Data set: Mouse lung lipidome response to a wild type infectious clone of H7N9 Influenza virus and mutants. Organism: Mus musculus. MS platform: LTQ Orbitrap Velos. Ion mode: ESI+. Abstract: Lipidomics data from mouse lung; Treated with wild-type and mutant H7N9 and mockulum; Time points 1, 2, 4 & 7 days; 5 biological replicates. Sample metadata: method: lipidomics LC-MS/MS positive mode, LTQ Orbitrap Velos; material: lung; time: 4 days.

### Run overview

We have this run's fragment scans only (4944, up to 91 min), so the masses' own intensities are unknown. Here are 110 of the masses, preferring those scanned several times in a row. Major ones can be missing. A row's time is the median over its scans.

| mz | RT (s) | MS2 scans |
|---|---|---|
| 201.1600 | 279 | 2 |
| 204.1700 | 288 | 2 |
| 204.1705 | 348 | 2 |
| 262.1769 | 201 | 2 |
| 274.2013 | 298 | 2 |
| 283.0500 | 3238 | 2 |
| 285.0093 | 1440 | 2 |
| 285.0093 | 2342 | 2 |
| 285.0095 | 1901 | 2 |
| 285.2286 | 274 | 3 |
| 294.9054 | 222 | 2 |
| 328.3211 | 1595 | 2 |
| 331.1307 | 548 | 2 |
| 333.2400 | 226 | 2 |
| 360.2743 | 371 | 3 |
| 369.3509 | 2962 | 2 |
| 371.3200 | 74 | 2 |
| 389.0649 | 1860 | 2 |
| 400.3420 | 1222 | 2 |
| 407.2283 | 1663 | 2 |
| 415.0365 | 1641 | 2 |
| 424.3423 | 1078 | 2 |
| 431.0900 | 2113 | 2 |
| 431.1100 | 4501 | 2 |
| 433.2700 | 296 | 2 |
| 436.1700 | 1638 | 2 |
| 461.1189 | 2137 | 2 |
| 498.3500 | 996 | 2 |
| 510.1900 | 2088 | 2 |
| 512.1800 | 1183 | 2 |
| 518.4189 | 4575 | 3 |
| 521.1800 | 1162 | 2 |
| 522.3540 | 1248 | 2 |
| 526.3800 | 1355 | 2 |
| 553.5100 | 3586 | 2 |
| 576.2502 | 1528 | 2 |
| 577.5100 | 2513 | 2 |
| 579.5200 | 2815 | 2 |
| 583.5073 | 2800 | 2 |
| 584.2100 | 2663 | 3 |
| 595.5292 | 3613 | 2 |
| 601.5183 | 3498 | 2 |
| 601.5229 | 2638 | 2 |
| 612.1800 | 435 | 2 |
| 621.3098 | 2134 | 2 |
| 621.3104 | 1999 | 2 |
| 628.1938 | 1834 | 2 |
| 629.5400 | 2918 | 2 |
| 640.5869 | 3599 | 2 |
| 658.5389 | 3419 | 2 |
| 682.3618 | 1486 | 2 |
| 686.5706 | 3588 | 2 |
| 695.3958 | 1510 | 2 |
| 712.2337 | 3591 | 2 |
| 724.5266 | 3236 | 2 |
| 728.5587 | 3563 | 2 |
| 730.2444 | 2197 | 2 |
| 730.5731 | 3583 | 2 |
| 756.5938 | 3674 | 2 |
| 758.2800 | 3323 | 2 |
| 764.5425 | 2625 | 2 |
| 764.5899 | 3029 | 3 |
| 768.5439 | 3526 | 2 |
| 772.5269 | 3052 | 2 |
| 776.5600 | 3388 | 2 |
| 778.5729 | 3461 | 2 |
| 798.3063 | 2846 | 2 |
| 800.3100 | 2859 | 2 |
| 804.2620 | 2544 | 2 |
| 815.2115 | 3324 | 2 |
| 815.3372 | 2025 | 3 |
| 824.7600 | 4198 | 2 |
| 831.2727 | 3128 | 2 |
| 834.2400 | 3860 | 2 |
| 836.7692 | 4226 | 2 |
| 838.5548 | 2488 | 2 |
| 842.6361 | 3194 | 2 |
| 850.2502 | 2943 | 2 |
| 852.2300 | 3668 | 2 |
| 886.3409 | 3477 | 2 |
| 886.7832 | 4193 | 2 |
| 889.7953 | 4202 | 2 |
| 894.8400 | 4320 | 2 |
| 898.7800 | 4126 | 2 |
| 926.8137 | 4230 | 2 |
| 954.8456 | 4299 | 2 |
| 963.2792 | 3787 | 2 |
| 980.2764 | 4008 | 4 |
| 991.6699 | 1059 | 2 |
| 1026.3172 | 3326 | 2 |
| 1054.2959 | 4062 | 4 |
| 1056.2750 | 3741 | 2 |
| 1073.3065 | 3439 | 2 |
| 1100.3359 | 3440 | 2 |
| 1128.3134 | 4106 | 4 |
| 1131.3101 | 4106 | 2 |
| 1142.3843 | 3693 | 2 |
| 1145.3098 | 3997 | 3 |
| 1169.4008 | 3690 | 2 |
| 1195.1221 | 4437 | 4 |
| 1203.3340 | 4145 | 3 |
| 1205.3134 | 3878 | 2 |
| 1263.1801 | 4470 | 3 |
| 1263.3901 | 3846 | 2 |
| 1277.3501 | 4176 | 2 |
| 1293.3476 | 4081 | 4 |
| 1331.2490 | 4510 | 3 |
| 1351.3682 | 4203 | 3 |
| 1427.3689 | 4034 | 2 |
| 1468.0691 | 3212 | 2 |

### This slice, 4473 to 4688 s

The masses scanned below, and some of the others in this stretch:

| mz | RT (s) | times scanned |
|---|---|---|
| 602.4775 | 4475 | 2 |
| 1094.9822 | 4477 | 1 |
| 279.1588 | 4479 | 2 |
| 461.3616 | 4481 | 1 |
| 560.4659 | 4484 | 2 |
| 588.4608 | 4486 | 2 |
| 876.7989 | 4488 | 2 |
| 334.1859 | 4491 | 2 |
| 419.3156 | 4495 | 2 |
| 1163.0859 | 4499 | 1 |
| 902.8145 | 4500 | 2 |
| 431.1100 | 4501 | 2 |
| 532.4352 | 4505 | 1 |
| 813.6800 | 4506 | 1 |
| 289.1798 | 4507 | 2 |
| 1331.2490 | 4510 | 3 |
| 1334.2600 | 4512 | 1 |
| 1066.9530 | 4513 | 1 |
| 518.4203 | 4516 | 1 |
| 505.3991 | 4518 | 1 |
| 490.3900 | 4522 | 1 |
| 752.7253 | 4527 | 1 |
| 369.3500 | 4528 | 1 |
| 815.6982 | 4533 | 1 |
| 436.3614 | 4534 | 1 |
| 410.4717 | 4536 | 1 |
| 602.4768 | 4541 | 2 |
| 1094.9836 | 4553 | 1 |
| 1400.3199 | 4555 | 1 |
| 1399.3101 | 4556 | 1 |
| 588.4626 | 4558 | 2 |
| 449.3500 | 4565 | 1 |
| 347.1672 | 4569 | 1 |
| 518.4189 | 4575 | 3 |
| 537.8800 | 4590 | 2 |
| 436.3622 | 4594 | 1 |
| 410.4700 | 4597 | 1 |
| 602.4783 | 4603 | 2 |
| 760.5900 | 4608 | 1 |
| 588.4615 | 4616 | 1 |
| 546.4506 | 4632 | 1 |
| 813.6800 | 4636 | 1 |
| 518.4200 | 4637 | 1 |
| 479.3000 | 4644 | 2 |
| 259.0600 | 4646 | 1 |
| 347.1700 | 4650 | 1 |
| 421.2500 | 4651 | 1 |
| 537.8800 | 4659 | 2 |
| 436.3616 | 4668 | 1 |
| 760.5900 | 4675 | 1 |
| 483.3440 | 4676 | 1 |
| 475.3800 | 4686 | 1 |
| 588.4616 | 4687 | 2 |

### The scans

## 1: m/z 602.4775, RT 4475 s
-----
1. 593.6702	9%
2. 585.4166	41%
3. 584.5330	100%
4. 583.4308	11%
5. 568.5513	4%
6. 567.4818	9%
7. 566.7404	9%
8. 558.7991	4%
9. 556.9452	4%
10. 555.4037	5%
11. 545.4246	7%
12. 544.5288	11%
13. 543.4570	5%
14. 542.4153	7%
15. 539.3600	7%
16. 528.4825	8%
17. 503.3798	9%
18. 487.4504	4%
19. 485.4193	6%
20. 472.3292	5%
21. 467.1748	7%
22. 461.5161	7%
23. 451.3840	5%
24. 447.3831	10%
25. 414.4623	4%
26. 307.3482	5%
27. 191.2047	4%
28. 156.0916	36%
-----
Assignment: Tentative composition C37H64NO5+. A better scan would help confirm this.

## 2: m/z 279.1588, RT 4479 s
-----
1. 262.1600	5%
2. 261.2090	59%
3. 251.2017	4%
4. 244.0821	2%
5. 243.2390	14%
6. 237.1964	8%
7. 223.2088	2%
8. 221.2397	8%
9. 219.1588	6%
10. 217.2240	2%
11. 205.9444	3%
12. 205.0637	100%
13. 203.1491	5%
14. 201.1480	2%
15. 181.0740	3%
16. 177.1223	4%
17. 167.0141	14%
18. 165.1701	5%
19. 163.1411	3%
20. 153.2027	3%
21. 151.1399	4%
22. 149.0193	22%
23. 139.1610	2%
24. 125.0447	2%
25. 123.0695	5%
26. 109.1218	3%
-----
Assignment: The ion is C16H23O4+. A better scan would help confirm this. Some main peaks are unassigned, so the spectrum may be mixed.

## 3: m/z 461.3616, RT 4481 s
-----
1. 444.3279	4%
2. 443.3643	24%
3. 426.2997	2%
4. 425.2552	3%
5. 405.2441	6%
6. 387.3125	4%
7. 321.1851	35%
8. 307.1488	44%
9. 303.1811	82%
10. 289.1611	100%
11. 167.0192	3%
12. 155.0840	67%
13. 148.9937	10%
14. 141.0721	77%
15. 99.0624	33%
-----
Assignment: The ion is C29H49O4+. A better scan would help confirm this. Some main peaks are unassigned, so the spectrum may be mixed.

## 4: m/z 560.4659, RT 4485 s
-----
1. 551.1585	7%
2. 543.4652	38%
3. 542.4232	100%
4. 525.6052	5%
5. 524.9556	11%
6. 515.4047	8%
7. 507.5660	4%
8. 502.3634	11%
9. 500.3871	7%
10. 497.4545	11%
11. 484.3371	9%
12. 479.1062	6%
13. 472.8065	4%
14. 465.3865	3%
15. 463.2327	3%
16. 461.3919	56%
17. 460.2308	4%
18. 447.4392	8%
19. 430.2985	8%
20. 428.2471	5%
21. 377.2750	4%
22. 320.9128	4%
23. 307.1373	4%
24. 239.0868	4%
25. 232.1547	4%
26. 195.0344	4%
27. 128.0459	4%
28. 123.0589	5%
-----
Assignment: The ion is C35H62NO4+. A better scan would help confirm this. Some main peaks are unassigned, so the spectrum may be mixed.

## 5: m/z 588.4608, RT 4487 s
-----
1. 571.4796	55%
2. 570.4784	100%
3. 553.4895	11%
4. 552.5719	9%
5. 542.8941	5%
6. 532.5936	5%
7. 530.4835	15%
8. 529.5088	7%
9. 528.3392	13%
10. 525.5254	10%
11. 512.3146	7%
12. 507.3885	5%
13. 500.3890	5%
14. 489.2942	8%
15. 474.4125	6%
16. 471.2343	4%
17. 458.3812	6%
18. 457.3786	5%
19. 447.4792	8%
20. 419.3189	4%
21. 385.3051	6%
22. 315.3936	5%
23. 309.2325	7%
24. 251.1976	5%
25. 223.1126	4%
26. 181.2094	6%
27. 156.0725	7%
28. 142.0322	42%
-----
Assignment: Tentative composition C36H62NO5+. A better scan would help confirm this. Some main peaks are unassigned, so the spectrum may be mixed.

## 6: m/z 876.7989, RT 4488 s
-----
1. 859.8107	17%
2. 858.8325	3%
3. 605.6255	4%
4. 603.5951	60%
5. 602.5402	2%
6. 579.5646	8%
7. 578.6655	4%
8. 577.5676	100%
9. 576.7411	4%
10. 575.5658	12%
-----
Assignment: Tentative composition C55H106NO6+.

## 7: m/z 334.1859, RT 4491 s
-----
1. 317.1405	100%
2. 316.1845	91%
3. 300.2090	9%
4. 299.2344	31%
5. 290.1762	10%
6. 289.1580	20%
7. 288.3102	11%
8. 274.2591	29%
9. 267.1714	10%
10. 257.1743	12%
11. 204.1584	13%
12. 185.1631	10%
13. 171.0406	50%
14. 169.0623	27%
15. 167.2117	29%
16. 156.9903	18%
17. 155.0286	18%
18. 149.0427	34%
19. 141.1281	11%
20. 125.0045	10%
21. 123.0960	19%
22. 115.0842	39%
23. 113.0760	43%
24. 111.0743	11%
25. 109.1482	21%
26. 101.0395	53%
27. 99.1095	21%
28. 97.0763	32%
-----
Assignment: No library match. No confident formula. Fragments with one fitting formula: 141.1281 C9H17O+, 97.0763 C5H9N2+.

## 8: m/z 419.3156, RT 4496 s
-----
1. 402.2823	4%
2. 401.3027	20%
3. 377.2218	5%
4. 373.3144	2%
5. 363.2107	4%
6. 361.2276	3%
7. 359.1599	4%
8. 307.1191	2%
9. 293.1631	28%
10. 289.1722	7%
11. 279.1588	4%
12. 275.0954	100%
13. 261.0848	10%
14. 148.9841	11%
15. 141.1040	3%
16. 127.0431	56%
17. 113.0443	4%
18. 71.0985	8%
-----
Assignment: Tentative composition C26H43O4+. Some main peaks are unassigned, so the spectrum may be mixed.

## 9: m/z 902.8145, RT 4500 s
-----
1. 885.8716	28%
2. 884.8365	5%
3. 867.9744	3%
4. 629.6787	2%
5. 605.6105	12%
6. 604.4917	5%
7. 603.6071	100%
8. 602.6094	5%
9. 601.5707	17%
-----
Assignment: Likely formula C57H104O6 ([M+NH4]+, ion C57H108NO6+). A better scan would help confirm this. Estimated probability 0.85.

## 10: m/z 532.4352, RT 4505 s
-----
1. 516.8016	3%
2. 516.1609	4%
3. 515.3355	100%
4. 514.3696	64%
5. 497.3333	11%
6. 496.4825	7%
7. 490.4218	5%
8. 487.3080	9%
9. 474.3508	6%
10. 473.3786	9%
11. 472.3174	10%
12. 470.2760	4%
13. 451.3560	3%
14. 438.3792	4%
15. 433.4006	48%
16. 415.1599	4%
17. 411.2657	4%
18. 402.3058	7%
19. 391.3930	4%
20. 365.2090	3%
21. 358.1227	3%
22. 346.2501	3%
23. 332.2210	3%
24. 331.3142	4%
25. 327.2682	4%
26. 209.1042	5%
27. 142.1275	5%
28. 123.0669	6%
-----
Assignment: Tentative composition C33H58NO4+. A better scan would help confirm this. Some main peaks are unassigned, so the spectrum may be mixed.

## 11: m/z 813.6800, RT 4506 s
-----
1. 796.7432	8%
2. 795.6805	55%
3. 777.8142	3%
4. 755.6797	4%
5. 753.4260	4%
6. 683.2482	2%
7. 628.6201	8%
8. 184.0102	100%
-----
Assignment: Tentative composition C47H94N2O6P+. A better scan would help confirm this.

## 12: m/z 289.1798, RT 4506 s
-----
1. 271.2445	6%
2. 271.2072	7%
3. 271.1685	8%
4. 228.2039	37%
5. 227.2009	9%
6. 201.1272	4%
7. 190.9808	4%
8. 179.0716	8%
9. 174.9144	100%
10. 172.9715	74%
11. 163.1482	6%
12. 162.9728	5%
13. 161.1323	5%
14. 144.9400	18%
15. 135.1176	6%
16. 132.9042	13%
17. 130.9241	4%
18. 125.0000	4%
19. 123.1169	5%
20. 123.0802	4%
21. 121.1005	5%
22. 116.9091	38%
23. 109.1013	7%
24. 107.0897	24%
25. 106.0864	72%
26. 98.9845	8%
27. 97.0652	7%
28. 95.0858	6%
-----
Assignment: Tentative composition C18H25O3+. A better scan would help confirm this. Some main peaks are unassigned, so the spectrum may be mixed.

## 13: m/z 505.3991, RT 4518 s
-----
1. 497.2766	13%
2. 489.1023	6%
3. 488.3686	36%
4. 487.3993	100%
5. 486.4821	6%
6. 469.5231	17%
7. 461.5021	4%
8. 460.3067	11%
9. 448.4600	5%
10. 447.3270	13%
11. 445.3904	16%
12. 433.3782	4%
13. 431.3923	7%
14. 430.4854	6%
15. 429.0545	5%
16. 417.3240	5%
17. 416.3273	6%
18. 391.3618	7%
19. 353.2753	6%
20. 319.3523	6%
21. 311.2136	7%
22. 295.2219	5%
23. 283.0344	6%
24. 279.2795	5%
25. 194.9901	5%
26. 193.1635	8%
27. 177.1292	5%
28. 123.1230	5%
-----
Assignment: Tentative composition C30H53N2O4+. A better scan would help confirm this.

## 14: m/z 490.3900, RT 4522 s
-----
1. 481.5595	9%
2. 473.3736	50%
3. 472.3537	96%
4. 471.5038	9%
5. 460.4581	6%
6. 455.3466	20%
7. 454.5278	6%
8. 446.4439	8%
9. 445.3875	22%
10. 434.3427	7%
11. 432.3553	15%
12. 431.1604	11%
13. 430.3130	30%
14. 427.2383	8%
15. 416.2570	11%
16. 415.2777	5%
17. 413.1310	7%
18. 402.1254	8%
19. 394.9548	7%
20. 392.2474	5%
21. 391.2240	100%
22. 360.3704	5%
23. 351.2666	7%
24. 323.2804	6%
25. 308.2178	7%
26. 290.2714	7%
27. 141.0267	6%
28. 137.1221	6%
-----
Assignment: Tentative composition C30H52NO4+. A better scan would help confirm this.

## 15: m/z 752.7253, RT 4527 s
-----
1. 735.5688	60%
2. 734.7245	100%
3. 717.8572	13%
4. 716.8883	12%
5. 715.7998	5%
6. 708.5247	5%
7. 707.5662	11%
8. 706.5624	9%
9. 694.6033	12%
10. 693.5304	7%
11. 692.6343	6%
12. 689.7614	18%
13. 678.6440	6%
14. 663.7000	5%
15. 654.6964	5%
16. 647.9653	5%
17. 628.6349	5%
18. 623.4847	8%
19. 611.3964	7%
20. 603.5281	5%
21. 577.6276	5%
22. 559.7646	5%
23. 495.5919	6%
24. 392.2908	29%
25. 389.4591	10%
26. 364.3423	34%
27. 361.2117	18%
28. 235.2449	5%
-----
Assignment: Assigned ions: 663.7000 C45H91O2+, 577.6276 C40H81O+. Tentative composition C51H94NO2+.

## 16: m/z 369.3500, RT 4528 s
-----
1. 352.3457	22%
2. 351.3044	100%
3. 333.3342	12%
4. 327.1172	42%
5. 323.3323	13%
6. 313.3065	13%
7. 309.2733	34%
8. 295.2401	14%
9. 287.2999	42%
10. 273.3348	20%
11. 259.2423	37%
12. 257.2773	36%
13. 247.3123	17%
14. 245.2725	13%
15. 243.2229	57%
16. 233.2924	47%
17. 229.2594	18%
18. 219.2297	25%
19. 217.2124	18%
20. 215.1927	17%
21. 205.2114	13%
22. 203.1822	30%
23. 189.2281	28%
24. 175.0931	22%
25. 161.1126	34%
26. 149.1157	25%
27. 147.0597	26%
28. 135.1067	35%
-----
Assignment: Tentative composition C27H45+. A better scan would help confirm this. Some main peaks are unassigned, so the spectrum may be mixed.

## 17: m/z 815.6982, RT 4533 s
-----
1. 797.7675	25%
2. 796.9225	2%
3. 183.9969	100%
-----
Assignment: Tentative composition C47H96N2O6P+. Some main peaks are unassigned, so the spectrum may be mixed.

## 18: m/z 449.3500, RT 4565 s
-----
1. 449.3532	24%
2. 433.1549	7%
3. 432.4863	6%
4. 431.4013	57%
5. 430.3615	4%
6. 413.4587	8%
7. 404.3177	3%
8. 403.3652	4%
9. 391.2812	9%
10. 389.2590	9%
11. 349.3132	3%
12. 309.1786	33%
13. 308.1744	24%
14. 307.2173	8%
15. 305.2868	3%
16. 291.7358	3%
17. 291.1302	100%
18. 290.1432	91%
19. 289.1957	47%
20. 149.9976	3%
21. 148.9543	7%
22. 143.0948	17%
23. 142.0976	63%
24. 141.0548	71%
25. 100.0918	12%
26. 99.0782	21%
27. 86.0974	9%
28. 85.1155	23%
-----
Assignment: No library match. No confident formula. Fragments with one fitting formula: 142.0976 C6H12N3O+, 141.0548 C7H9O3+.

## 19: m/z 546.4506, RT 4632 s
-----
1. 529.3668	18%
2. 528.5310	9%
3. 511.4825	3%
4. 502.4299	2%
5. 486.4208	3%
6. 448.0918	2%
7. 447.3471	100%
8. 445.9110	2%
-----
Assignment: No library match. Candidate ion formulas, none certain: C34H60NO4+, score 0.14.

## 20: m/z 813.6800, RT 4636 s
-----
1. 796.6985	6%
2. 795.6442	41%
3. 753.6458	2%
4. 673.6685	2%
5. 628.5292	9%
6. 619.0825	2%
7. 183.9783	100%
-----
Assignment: Tentative composition C47H94N2O6P+. A better scan would help confirm this.

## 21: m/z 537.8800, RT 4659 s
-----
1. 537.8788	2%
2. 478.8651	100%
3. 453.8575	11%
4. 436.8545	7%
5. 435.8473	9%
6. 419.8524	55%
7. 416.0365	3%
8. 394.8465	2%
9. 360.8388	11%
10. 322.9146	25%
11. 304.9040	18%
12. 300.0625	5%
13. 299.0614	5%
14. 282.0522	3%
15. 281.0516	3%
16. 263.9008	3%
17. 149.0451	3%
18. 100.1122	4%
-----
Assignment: Likely inorganic or metal-containing ion. Estimated probability 0.80.

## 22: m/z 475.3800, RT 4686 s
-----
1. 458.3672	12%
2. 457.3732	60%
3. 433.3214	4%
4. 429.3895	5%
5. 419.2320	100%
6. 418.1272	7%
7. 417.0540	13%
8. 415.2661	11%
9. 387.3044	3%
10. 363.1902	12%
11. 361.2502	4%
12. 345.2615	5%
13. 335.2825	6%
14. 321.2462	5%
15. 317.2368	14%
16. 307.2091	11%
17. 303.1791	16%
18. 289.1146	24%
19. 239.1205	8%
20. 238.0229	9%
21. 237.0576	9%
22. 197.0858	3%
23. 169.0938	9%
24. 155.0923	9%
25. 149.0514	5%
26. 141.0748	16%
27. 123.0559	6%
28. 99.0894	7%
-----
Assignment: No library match. No confident formula. Fragments with one fitting formula: 155.0923 C6H11N4O+, 123.0559 C6H7N2O+.

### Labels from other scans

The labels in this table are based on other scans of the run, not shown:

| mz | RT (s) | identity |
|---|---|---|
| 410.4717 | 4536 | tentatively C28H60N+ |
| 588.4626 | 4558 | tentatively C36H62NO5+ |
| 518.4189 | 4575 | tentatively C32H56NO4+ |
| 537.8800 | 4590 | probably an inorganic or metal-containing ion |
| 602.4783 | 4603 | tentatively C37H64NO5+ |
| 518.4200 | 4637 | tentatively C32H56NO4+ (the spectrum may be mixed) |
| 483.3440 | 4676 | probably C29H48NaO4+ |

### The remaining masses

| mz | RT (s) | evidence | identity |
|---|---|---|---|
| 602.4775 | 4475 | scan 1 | tentatively C37H64NO5+ |
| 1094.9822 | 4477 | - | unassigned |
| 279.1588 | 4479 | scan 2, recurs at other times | probably C16H23O4+ (the spectrum may be mixed) (perhaps background, or a peak's tail) |
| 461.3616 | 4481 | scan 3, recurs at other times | probably C29H49O4+ (the spectrum may be mixed) (perhaps background, or a peak's tail) |
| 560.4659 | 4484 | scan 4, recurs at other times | probably C35H62NO4+ (the spectrum may be mixed) (perhaps background, or a peak's tail) |
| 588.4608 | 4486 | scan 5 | tentatively C36H62NO5+ (the spectrum may be mixed) |
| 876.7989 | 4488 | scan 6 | tentatively C55H106NO6+ |
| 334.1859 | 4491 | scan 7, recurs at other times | unassigned (perhaps background, or a peak's tail) |
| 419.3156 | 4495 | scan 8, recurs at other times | tentatively C26H43O4+ (the spectrum may be mixed) (perhaps background, or a peak's tail) |
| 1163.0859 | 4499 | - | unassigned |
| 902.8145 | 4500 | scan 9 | probably C57H104O6 [M+NH4]+ |
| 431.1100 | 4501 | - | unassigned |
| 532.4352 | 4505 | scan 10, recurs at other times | tentatively C33H58NO4+ (the spectrum may be mixed) (perhaps background, or a peak's tail) |
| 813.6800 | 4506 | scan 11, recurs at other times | tentatively C47H94N2O6P+ (perhaps background, or a peak's tail) |
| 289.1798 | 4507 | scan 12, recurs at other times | tentatively C18H25O3+ (the spectrum may be mixed) (perhaps background, or a peak's tail) |
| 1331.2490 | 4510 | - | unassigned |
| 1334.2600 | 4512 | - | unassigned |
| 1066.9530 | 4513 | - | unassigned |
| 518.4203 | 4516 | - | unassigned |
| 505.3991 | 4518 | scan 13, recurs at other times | tentatively C30H53N2O4+ (perhaps background, or a peak's tail) |
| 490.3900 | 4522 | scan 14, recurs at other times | tentatively C30H52NO4+ (perhaps background, or a peak's tail) |
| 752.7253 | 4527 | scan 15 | tentatively C51H94NO2+ |
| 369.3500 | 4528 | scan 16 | tentatively C27H45+ (the spectrum may be mixed) |
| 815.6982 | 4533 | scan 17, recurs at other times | tentatively C47H96N2O6P+ (the spectrum may be mixed) (perhaps background, or a peak's tail) |
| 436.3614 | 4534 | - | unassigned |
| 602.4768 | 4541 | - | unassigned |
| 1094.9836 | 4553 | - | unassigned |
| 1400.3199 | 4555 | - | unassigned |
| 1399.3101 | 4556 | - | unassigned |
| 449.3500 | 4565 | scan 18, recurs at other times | unassigned (perhaps background, or a peak's tail) |
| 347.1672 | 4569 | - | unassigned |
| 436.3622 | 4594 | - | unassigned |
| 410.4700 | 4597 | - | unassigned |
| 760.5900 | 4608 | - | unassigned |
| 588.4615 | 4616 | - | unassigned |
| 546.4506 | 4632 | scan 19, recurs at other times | unassigned (perhaps background, or a peak's tail) |
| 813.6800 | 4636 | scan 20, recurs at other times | tentatively C47H94N2O6P+ (perhaps background, or a peak's tail) |
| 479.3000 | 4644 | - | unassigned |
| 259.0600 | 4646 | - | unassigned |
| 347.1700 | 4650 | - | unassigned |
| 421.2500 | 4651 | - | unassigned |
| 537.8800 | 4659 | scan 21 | probably an inorganic or metal-containing ion |
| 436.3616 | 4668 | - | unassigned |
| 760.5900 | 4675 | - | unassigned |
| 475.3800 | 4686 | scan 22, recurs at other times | unassigned (perhaps background, or a peak's tail) |
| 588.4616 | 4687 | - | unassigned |